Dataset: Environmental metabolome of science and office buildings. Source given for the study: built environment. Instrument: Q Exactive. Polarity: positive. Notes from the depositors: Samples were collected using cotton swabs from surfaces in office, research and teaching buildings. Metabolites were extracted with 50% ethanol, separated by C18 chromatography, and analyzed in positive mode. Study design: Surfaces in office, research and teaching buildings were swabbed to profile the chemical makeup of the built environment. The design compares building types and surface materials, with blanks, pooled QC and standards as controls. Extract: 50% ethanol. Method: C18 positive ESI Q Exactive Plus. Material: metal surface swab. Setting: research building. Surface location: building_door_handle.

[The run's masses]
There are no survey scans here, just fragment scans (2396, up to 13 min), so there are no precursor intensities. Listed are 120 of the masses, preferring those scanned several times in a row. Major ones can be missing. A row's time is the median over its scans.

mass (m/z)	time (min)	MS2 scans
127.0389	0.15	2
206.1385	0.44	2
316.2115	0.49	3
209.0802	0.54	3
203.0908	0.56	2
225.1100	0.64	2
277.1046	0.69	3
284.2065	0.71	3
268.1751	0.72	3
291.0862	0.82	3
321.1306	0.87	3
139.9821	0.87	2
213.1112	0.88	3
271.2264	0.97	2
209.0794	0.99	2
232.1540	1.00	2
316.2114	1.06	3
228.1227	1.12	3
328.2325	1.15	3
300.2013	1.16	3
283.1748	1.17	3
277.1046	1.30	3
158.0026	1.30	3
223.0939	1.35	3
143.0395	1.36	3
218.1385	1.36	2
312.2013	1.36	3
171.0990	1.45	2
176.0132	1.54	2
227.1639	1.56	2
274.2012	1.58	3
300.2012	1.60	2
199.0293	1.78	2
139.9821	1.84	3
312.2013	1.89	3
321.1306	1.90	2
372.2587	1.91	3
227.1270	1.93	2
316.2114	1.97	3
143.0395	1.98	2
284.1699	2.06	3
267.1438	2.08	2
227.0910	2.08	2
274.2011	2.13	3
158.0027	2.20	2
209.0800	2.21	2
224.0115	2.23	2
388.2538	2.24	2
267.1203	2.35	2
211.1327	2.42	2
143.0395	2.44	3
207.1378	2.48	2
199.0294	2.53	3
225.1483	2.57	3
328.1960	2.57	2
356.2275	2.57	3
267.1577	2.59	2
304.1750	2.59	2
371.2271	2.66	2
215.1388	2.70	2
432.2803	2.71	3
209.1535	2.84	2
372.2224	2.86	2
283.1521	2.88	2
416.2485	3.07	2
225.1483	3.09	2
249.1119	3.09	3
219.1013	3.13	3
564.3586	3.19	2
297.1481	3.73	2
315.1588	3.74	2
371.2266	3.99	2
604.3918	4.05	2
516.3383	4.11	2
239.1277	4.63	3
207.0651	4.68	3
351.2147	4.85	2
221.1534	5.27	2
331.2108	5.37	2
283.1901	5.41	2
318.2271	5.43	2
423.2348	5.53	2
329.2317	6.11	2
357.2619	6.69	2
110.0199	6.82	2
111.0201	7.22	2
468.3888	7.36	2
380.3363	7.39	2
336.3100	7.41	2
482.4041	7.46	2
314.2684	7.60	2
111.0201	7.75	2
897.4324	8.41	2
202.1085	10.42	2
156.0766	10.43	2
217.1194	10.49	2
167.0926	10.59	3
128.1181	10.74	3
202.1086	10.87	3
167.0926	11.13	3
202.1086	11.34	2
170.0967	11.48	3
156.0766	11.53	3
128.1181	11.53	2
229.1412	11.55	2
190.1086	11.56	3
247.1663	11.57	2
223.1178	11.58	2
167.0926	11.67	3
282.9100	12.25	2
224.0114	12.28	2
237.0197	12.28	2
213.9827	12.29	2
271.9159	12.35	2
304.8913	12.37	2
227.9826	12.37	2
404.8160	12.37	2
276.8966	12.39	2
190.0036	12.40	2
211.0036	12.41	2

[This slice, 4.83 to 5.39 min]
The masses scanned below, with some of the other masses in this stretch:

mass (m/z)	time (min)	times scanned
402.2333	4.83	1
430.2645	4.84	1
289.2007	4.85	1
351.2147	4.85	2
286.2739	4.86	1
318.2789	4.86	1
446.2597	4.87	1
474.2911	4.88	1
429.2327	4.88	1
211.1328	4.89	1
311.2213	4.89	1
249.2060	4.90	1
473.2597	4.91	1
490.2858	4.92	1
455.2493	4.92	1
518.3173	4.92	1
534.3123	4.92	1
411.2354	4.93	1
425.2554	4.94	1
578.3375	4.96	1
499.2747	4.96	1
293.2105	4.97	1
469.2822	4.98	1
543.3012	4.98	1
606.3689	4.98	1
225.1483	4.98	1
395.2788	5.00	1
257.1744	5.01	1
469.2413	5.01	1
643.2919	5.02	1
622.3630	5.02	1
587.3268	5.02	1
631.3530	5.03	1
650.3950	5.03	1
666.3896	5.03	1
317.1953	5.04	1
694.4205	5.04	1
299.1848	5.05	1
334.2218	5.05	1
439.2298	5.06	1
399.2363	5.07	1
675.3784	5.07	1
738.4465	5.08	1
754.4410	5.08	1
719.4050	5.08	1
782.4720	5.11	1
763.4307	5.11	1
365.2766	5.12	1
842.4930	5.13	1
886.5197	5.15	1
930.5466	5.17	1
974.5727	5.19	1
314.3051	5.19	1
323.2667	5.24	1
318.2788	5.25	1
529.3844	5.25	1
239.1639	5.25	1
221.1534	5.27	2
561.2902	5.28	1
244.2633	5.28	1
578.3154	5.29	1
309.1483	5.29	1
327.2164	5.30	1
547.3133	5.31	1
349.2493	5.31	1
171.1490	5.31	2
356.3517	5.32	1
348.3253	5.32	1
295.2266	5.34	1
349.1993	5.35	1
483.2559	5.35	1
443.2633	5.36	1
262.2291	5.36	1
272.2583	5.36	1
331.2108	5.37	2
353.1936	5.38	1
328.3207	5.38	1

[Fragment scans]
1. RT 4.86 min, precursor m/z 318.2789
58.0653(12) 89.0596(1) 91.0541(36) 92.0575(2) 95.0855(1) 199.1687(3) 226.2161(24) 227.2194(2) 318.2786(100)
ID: Ion formula C21H36NO+; adduct and structure open.
Peak formulas, by exact mass:
58.0653 C3H8N+
91.0541 C7H7+
226.2161 C14H28NO+ loss of C7H8
318.2786 C21H36NO+ precursor

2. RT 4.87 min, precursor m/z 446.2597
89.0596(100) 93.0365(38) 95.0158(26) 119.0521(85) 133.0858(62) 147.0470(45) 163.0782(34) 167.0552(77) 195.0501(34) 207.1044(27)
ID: Small ions: 89.0596 C4H9O2+. Often a marker: 89.0596 (polyethylene glycol unit); isomers are possible.

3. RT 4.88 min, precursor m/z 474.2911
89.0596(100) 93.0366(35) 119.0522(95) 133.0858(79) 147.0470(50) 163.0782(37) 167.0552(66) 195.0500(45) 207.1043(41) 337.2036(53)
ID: Small ions: 89.0596 C4H9O2+. Often a marker: 89.0596 (polyethylene glycol unit); isomers are possible.

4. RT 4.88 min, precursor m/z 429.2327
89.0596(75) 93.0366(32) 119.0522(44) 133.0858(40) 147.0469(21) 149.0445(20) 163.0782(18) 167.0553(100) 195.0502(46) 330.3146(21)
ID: Small ions: 149.0445 C5H9O5+, 89.0596 C4H9O2+. Often a marker: 89.0596 (polyethylene glycol unit); isomers are possible.

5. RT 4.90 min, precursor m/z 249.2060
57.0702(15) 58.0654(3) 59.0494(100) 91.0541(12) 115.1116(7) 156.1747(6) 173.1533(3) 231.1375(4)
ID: C13H29O4+; most likely C13H28O4 as [M+H]+. No structure assigned.
Peak formulas, by exact mass:
57.0702 C4H9+ loss of C9H20O4
59.0494 C3H7O+ loss of C10H22O3
91.0541 C7H7+
115.1116 C7H15O+ loss of C6H14O3

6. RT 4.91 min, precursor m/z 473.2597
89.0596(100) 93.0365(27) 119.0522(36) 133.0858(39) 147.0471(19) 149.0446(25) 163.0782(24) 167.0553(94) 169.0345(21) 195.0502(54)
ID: Small ions: 149.0446 C5H9O5+, 89.0596 C4H9O2+. Often a marker: 89.0596 (polyethylene glycol unit); isomers are possible.

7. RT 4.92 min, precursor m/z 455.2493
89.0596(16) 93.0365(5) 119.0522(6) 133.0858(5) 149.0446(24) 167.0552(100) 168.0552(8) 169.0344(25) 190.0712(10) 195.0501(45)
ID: Reads as siloxane background ion.

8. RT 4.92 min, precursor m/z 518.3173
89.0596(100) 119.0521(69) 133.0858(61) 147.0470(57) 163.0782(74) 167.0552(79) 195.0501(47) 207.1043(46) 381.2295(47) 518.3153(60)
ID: Small ions: 89.0596 C4H9O2+. Often a marker: 89.0596 (polyethylene glycol unit); isomers are possible.

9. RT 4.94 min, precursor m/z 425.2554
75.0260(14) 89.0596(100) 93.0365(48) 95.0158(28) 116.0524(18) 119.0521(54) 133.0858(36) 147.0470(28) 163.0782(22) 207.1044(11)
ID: Small ions: 89.0596 C4H9O2+. Often a marker: 89.0596 (polyethylene glycol unit); isomers are possible. Formula candidates: C20H41O7S+, score 0.12.

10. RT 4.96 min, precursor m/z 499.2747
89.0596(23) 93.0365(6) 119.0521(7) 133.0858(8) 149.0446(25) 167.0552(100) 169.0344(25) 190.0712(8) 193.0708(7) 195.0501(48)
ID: Small ions: 149.0446 C5H9O5+, 89.0596 C4H9O2+. Often a marker: 89.0596 (polyethylene glycol unit); isomers are possible.

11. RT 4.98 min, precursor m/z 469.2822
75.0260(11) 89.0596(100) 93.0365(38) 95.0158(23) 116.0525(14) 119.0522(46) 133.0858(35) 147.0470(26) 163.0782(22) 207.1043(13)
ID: Small ions: 89.0596 C4H9O2+. Often a marker: 89.0596 (polyethylene glycol unit); isomers are possible. Formula candidates: C22H45O8S+, score 0.15.

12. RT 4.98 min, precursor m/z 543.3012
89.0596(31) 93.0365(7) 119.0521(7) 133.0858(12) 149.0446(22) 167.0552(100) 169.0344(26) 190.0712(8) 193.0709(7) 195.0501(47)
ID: Small ions: 149.0446 C5H9O5+, 89.0596 C4H9O2+. Often a marker: 89.0596 (polyethylene glycol unit); isomers are possible.

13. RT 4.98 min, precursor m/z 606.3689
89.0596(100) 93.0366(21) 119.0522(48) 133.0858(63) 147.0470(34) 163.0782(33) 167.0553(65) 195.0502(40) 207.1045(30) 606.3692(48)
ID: Best ion formula, uncertain: C26H56NO14+. This spectrum alone may not be enough to confirm it.
Peak formulas, by exact mass:
89.0596 C4H9O2+
167.0553 C5H11O6+
195.0502 C6H11O7+
207.1045 C15H13N+•
606.3692 C26H56NO14+ precursor

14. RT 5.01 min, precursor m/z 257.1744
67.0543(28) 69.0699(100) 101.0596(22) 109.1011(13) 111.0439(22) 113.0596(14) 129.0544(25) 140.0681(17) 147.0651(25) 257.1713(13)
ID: Ion formula C14H25O4+; adduct and structure open.
Peak formulas, by exact mass:
67.0543 C5H7+ loss of C9H18O4
69.0699 C5H9+ loss of C9H16O4
101.0596 C5H9O2+ loss of C9H16O2
109.1011 C8H13+ loss of C6H12O4
111.0439 C6H7O2+ loss of C8H18O2
113.0596 C6H9O2+ loss of C8H16O2
129.0544 C6H9O3+ loss of C8H16O
147.0651 C6H11O4+ loss of C8H14

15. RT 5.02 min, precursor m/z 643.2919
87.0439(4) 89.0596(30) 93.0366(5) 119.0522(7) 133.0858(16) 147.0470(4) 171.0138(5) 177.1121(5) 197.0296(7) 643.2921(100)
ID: Small ions: 89.0596 C4H9O2+, 87.0439 C4H7O2+. Often a marker: 89.0596 (polyethylene glycol unit); isomers are possible.

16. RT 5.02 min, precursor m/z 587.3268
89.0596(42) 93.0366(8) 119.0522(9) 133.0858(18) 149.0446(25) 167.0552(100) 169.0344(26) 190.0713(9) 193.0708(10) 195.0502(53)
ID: Small ions: 149.0446 C5H9O5+, 89.0596 C4H9O2+. Often a marker: 89.0596 (polyethylene glycol unit); isomers are possible.

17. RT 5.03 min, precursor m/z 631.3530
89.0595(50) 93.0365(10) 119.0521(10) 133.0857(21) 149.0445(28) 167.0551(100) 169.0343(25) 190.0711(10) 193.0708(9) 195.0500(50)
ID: Small ions: 149.0445 C5H9O5+, 89.0595 C4H9O2+. Often a marker: 89.0595 (polyethylene glycol unit); isomers are possible.

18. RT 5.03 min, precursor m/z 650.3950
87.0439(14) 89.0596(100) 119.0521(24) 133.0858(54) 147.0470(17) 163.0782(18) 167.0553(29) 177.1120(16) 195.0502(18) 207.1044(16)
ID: Small ions: 89.0596 C4H9O2+, 87.0439 C4H7O2+. Often a marker: 89.0596 (polyethylene glycol unit); isomers are possible.

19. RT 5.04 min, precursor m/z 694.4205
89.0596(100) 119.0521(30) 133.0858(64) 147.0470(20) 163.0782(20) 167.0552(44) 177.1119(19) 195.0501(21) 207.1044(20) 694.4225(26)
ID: Small ions: 89.0596 C4H9O2+. Often a marker: 89.0596 (polyethylene glycol unit); isomers are possible.

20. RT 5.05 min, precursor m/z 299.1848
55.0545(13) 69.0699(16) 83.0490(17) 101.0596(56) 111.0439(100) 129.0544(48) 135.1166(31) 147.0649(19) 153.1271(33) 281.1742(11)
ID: Ion formula C16H27O5+; adduct and structure open.
Peak formulas, by exact mass:
55.0545 C4H7+
69.0699 C5H9+
83.0490 C5H7O+
101.0596 C5H9O2+ loss of C11H18O3
111.0439 C6H7O2+ loss of C10H20O3
129.0544 C6H9O3+ loss of C10H18O2
135.1166 C10H15+ loss of C6H12O5
147.0649 C6H11O4+ loss of C10H16O
153.1271 C10H17O+ loss of C6H10O4
281.1742 C16H25O4+ loss of H2O

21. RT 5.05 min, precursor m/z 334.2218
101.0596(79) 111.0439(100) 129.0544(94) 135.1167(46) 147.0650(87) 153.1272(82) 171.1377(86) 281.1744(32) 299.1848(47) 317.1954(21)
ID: C16H32NO6+; most likely C16H28O6 as [M+NH4]+. No structure assigned.
Candidates for C16H28O6 [M+NH4]+, with the chance of each:
O=C(O)CCCCCCCCCOC(=O)CCCCC(=O)O (in silico): 0.17
none of these: 0.83
Peak formulas, by exact mass:
101.0596 C5H9O2+
111.0439 C6H7O2+
129.0544 C6H9O3+
135.1167 C10H15+
147.0650 C6H11O4+ loss of C10H21NO2
153.1272 C10H17O+ loss of C6H15NO5
171.1377 C10H19O2+ loss of C6H13NO4
281.1744 C16H25O4+ loss of 2 H2O + NH3
299.1848 C16H27O5+ loss of H2O + NH3
317.1954 C16H29O6+ loss of NH3

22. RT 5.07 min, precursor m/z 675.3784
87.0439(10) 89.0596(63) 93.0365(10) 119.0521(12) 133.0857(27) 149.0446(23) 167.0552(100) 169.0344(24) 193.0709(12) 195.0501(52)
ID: Small ions: 149.0446 C5H9O5+, 89.0596 C4H9O2+, 87.0439 C4H7O2+. Often a marker: 89.0596 (polyethylene glycol unit); isomers are possible.

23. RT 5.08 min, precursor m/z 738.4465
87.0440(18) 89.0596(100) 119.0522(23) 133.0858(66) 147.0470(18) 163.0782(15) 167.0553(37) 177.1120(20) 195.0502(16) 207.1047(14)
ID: Small ions: 89.0596 C4H9O2+, 87.0440 C4H7O2+. Often a marker: 89.0596 (polyethylene glycol unit); isomers are possible.

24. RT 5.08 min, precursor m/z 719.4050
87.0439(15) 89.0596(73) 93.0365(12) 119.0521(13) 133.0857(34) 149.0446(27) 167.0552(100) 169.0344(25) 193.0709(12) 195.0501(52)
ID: Small ions: 149.0446 C5H9O5+, 89.0596 C4H9O2+, 87.0439 C4H7O2+. Often a marker: 89.0596 (polyethylene glycol unit); isomers are possible.

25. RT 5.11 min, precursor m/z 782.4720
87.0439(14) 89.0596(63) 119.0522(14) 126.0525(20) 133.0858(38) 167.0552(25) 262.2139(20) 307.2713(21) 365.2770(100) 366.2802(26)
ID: Small ions: 89.0596 C4H9O2+, 87.0439 C4H7O2+. Often a marker: 89.0596 (polyethylene glycol unit); isomers are possible.

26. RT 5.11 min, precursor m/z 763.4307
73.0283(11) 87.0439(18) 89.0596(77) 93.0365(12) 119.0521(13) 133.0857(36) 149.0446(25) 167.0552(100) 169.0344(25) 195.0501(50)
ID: Small ions: 149.0446 C5H9O5+, 89.0596 C4H9O2+, 87.0439 C4H7O2+, 73.0283 C3H5O2+. Often a marker: 89.0596 (polyethylene glycol unit); isomers are possible.

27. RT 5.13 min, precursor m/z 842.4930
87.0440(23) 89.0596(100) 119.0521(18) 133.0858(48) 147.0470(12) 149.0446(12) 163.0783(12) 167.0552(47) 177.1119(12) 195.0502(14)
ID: Small ions: 149.0446 C5H9O5+, 89.0596 C4H9O2+, 87.0440 C4H7O2+. Often a marker: 89.0596 (polyethylene glycol unit); isomers are possible.

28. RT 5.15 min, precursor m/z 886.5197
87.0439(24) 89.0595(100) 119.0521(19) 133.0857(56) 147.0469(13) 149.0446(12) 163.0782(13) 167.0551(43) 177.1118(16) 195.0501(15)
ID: Small ions: 149.0446 C5H9O5+, 89.0595 C4H9O2+, 87.0439 C4H7O2+. Often a marker: 89.0595 (polyethylene glycol unit); isomers are possible.

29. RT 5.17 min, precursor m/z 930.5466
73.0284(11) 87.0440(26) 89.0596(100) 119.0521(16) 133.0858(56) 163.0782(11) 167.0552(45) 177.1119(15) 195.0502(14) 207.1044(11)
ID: Small ions: 89.0596 C4H9O2+, 87.0440 C4H7O2+, 73.0284 C3H5O2+. Often a marker: 89.0596 (polyethylene glycol unit); isomers are possible.

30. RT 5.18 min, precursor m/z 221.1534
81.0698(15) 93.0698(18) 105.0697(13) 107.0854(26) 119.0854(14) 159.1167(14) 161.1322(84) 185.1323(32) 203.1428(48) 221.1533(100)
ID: C14H21O2+; most likely C14H20O2 as [M+H]+. No structure assigned.
Peak formulas, by exact mass:
81.0698 C6H9+ loss of C8H12O2
93.0698 C7H9+ loss of C7H12O2
105.0697 C8H9+ loss of C6H12O2
107.0854 C8H11+ loss of C6H10O2
119.0854 C9H11+ loss of C5H10O2
159.1167 C12H15+ loss of C2H6O2
161.1322 C12H17+ loss of C2H4O2
185.1323 C14H17+ loss of 2 H2O
203.1428 C14H19O+ loss of H2O
221.1533 C14H21O2+ precursor

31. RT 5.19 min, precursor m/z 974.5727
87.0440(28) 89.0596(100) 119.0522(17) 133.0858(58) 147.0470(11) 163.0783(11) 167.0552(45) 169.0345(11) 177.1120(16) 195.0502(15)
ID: Small ions: 89.0596 C4H9O2+, 87.0440 C4H7O2+. Often a marker: 89.0596 (polyethylene glycol unit); isomers are possible.

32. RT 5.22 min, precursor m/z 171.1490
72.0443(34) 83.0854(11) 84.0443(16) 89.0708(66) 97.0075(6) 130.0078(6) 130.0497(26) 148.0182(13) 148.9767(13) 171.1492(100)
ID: C9H19N2O+; most likely C9H18N2O as [M+H]+. No structure assigned.
Candidates for C9H18N2O [M+H]+, with the chance of each:
3-Cyclohexyl-1,1-dimethylurea, CN(C)C(=O)NC1CCCCC1: 0.14
none of these: 0.86
Peak formulas, by exact mass:
72.0443 C3H6NO+ loss of C6H13N
83.0854 C6H11+ loss of C3H8N2O
84.0443 C4H6NO+ loss of C5H13N
89.0708 C3H9N2O+ loss of C6H10
171.1492 C9H19N2O+ precursor

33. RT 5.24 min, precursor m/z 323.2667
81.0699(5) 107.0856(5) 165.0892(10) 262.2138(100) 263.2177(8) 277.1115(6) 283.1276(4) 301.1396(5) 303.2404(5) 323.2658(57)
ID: Likely lauramidopropyl dimethylamine oxide, CCCCCCCCCCCC(=O)NCCC[N+](C)(C)[O-] or a close isomer (C17H36N2O2, [M+Na]+). Another ion of the same compound would help confirm this.
Peak formulas, by exact mass:
81.0699 C6H9+
107.0856 C8H11+
165.0892 C8H14NaO2+ loss of C9H22N2
262.2138 C15H29NNaO+ loss of C2H7NO
323.2658 C17H36N2NaO2+ precursor

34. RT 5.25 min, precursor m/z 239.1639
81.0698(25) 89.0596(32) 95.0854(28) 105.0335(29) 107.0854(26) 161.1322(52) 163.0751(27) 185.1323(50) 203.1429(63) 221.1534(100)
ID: Ion formula C14H23O3+; adduct and structure open.
Peak formulas, by exact mass:
81.0698 C6H9+ loss of C8H14O3
95.0854 C7H11+ loss of C7H12O3
105.0335 C7H5O+
107.0854 C8H11+ loss of C6H12O3
161.1322 C12H17+ loss of C2H6O3
185.1323 C14H17+ loss of 3 H2O
203.1429 C14H19O+ loss of 2 H2O
221.1534 C14H21O2+ loss of H2O

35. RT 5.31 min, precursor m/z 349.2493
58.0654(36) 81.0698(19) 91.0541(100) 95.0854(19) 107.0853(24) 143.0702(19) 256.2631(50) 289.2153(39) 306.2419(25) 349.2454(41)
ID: Small ions: 143.0702 C7H11O3+, 107.0853 C8H11+, 95.0854 C7H11+, 91.0541 C7H7+, 81.0698 C6H9+, 58.0654 C3H8N+. Often a marker: 91.0541 (benzyl or tropylium); isomers are possible.

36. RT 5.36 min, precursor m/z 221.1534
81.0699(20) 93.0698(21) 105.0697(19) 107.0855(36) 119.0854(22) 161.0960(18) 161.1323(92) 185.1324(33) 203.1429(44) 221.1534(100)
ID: Ion formula C14H21O2+; adduct and structure open.
Peak formulas, by exact mass:
81.0699 C6H9+ loss of C8H12O2
93.0698 C7H9+ loss of C7H12O2
105.0697 C8H9+ loss of C6H12O2
107.0855 C8H11+ loss of C6H10O2
119.0854 C9H11+ loss of C5H10O2
161.0960 C11H13O+ loss of C3H8O
161.1323 C12H17+ loss of C2H4O2
185.1324 C14H17+ loss of 2 H2O
203.1429 C14H19O+ loss of H2O
221.1534 C14H21O2+ precursor

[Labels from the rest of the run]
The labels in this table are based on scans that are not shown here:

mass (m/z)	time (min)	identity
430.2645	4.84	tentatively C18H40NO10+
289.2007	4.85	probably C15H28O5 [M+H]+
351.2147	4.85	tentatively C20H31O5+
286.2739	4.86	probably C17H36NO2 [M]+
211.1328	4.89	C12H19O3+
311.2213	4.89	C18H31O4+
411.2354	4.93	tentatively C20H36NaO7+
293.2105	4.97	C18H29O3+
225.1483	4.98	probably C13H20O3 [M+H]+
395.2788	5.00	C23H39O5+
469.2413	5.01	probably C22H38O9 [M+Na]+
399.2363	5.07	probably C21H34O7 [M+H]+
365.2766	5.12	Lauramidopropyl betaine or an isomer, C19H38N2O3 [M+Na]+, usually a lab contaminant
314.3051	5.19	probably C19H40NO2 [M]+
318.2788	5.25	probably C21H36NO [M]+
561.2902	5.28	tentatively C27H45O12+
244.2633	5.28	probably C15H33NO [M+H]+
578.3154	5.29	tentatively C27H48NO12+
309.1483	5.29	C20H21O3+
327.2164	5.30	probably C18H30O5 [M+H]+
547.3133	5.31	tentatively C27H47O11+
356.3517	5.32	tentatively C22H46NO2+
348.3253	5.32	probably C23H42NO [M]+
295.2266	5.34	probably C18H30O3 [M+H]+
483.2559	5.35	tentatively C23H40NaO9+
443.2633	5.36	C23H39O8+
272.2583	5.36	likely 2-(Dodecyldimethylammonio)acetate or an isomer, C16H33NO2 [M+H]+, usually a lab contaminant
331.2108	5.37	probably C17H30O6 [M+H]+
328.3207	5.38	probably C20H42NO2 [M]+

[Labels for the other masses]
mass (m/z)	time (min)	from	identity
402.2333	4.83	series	likely a PEG-type polymer or detergent, one of a series with steps of C2H4O
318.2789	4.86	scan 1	C21H36NO+
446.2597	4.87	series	likely a PEG-type polymer or detergent, one of a series with steps of C2H4O
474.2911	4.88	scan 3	no label
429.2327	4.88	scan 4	no label
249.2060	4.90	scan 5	probably C13H28O4 [M+H]+
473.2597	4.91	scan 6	no label
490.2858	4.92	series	likely a PEG-type polymer or detergent, one of a series with steps of C2H4O
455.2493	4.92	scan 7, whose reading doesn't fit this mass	likely a PEG-type polymer or detergent, one of a series with steps of C2H4O
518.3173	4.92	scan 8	no label
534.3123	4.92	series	likely a PEG-type polymer or detergent, one of a series with steps of C2H4O
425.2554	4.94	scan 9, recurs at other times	no label (perhaps background, or a peak's tail)
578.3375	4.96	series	likely a PEG-type polymer or detergent, one of a series with steps of C2H4O
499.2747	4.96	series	likely a PEG-type polymer or detergent, one of a series with steps of C2H4O
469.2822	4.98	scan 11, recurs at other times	no label (perhaps background, or a peak's tail)
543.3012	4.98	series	likely a PEG-type polymer or detergent, one of a series with steps of C2H4O
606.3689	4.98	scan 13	tentatively C26H56NO14+, in a PEG-type series, so probably a contaminant
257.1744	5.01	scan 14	C14H25O4+
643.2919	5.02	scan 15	no label
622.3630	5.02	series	likely a PEG-type polymer or detergent, one of a series with steps of C2H4O
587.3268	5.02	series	likely a PEG-type polymer or detergent, one of a series with steps of C2H4O
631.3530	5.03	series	likely a PEG-type polymer or detergent, one of a series with steps of C2H4O
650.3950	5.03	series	likely a PEG-type polymer or detergent, one of a series with steps of C2H4O
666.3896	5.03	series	likely a PEG-type polymer or detergent, one of a series with steps of C2H4O
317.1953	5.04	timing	probably [M+H]+ of the molecule that gives 334.2218 (C16H28O6)
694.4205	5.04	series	likely a PEG-type polymer or detergent, one of a series with steps of C2H4O
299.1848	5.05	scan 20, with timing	probably [M+H-H2O]+ of the molecule that gives 334.2218 (C16H28O6)
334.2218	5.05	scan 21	probably C16H28O6 [M+NH4]+
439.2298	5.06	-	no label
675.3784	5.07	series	likely a PEG-type polymer or detergent, one of a series with steps of C2H4O
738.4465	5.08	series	likely a PEG-type polymer or detergent, one of a series with steps of C2H4O
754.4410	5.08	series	likely a PEG-type polymer or detergent, one of a series with steps of C2H4O
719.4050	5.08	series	likely a PEG-type polymer or detergent, one of a series with steps of C2H4O
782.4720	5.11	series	likely a PEG-type polymer or detergent, one of a series with steps of C2H4O
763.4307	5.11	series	likely a PEG-type polymer or detergent, one of a series with steps of C2H4O
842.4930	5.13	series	likely a PEG-type polymer or detergent, one of a series with steps of C2H4O
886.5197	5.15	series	likely a PEG-type polymer or detergent, one of a series with steps of C2H4O
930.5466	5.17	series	likely a PEG-type polymer or detergent, one of a series with steps of C2H4O
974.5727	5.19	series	likely a PEG-type polymer or detergent, one of a series with steps of C2H4O
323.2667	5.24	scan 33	likely lauramidopropyl dimethylamine oxide or an isomer, C17H36N2O2 [M+Na]+, usually a lab contaminant
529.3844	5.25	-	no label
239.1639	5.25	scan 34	C14H23O3+
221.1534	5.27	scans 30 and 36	probably C14H20O2 [M+H]+
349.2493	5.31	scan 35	no label
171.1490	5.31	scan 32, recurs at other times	probably C9H18N2O [M+H]+ (perhaps background, or a peak's tail)
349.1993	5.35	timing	probably [M+Na]+ of the molecule that gives 327.2164 (C18H30O5)
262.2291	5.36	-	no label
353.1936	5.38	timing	probably [M+Na]+ of the molecule that gives 331.2108 (C17H30O6)

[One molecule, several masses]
- At 5.05 min, 3 masses probably come from one molecule, C16H28O6: 334.2218 [M+NH4]+, 317.1953 [M+H]+ and 299.1848 [M+H-H2O]+.
- At 5.30 min, 2 masses probably come from one molecule, C18H30O5: 327.2164 [M+H]+ and 349.1993 [M+Na]+.
- At 5.37 min, 2 masses probably come from one molecule, C17H30O6: 331.2108 [M+H]+ and 353.1936 [M+Na]+.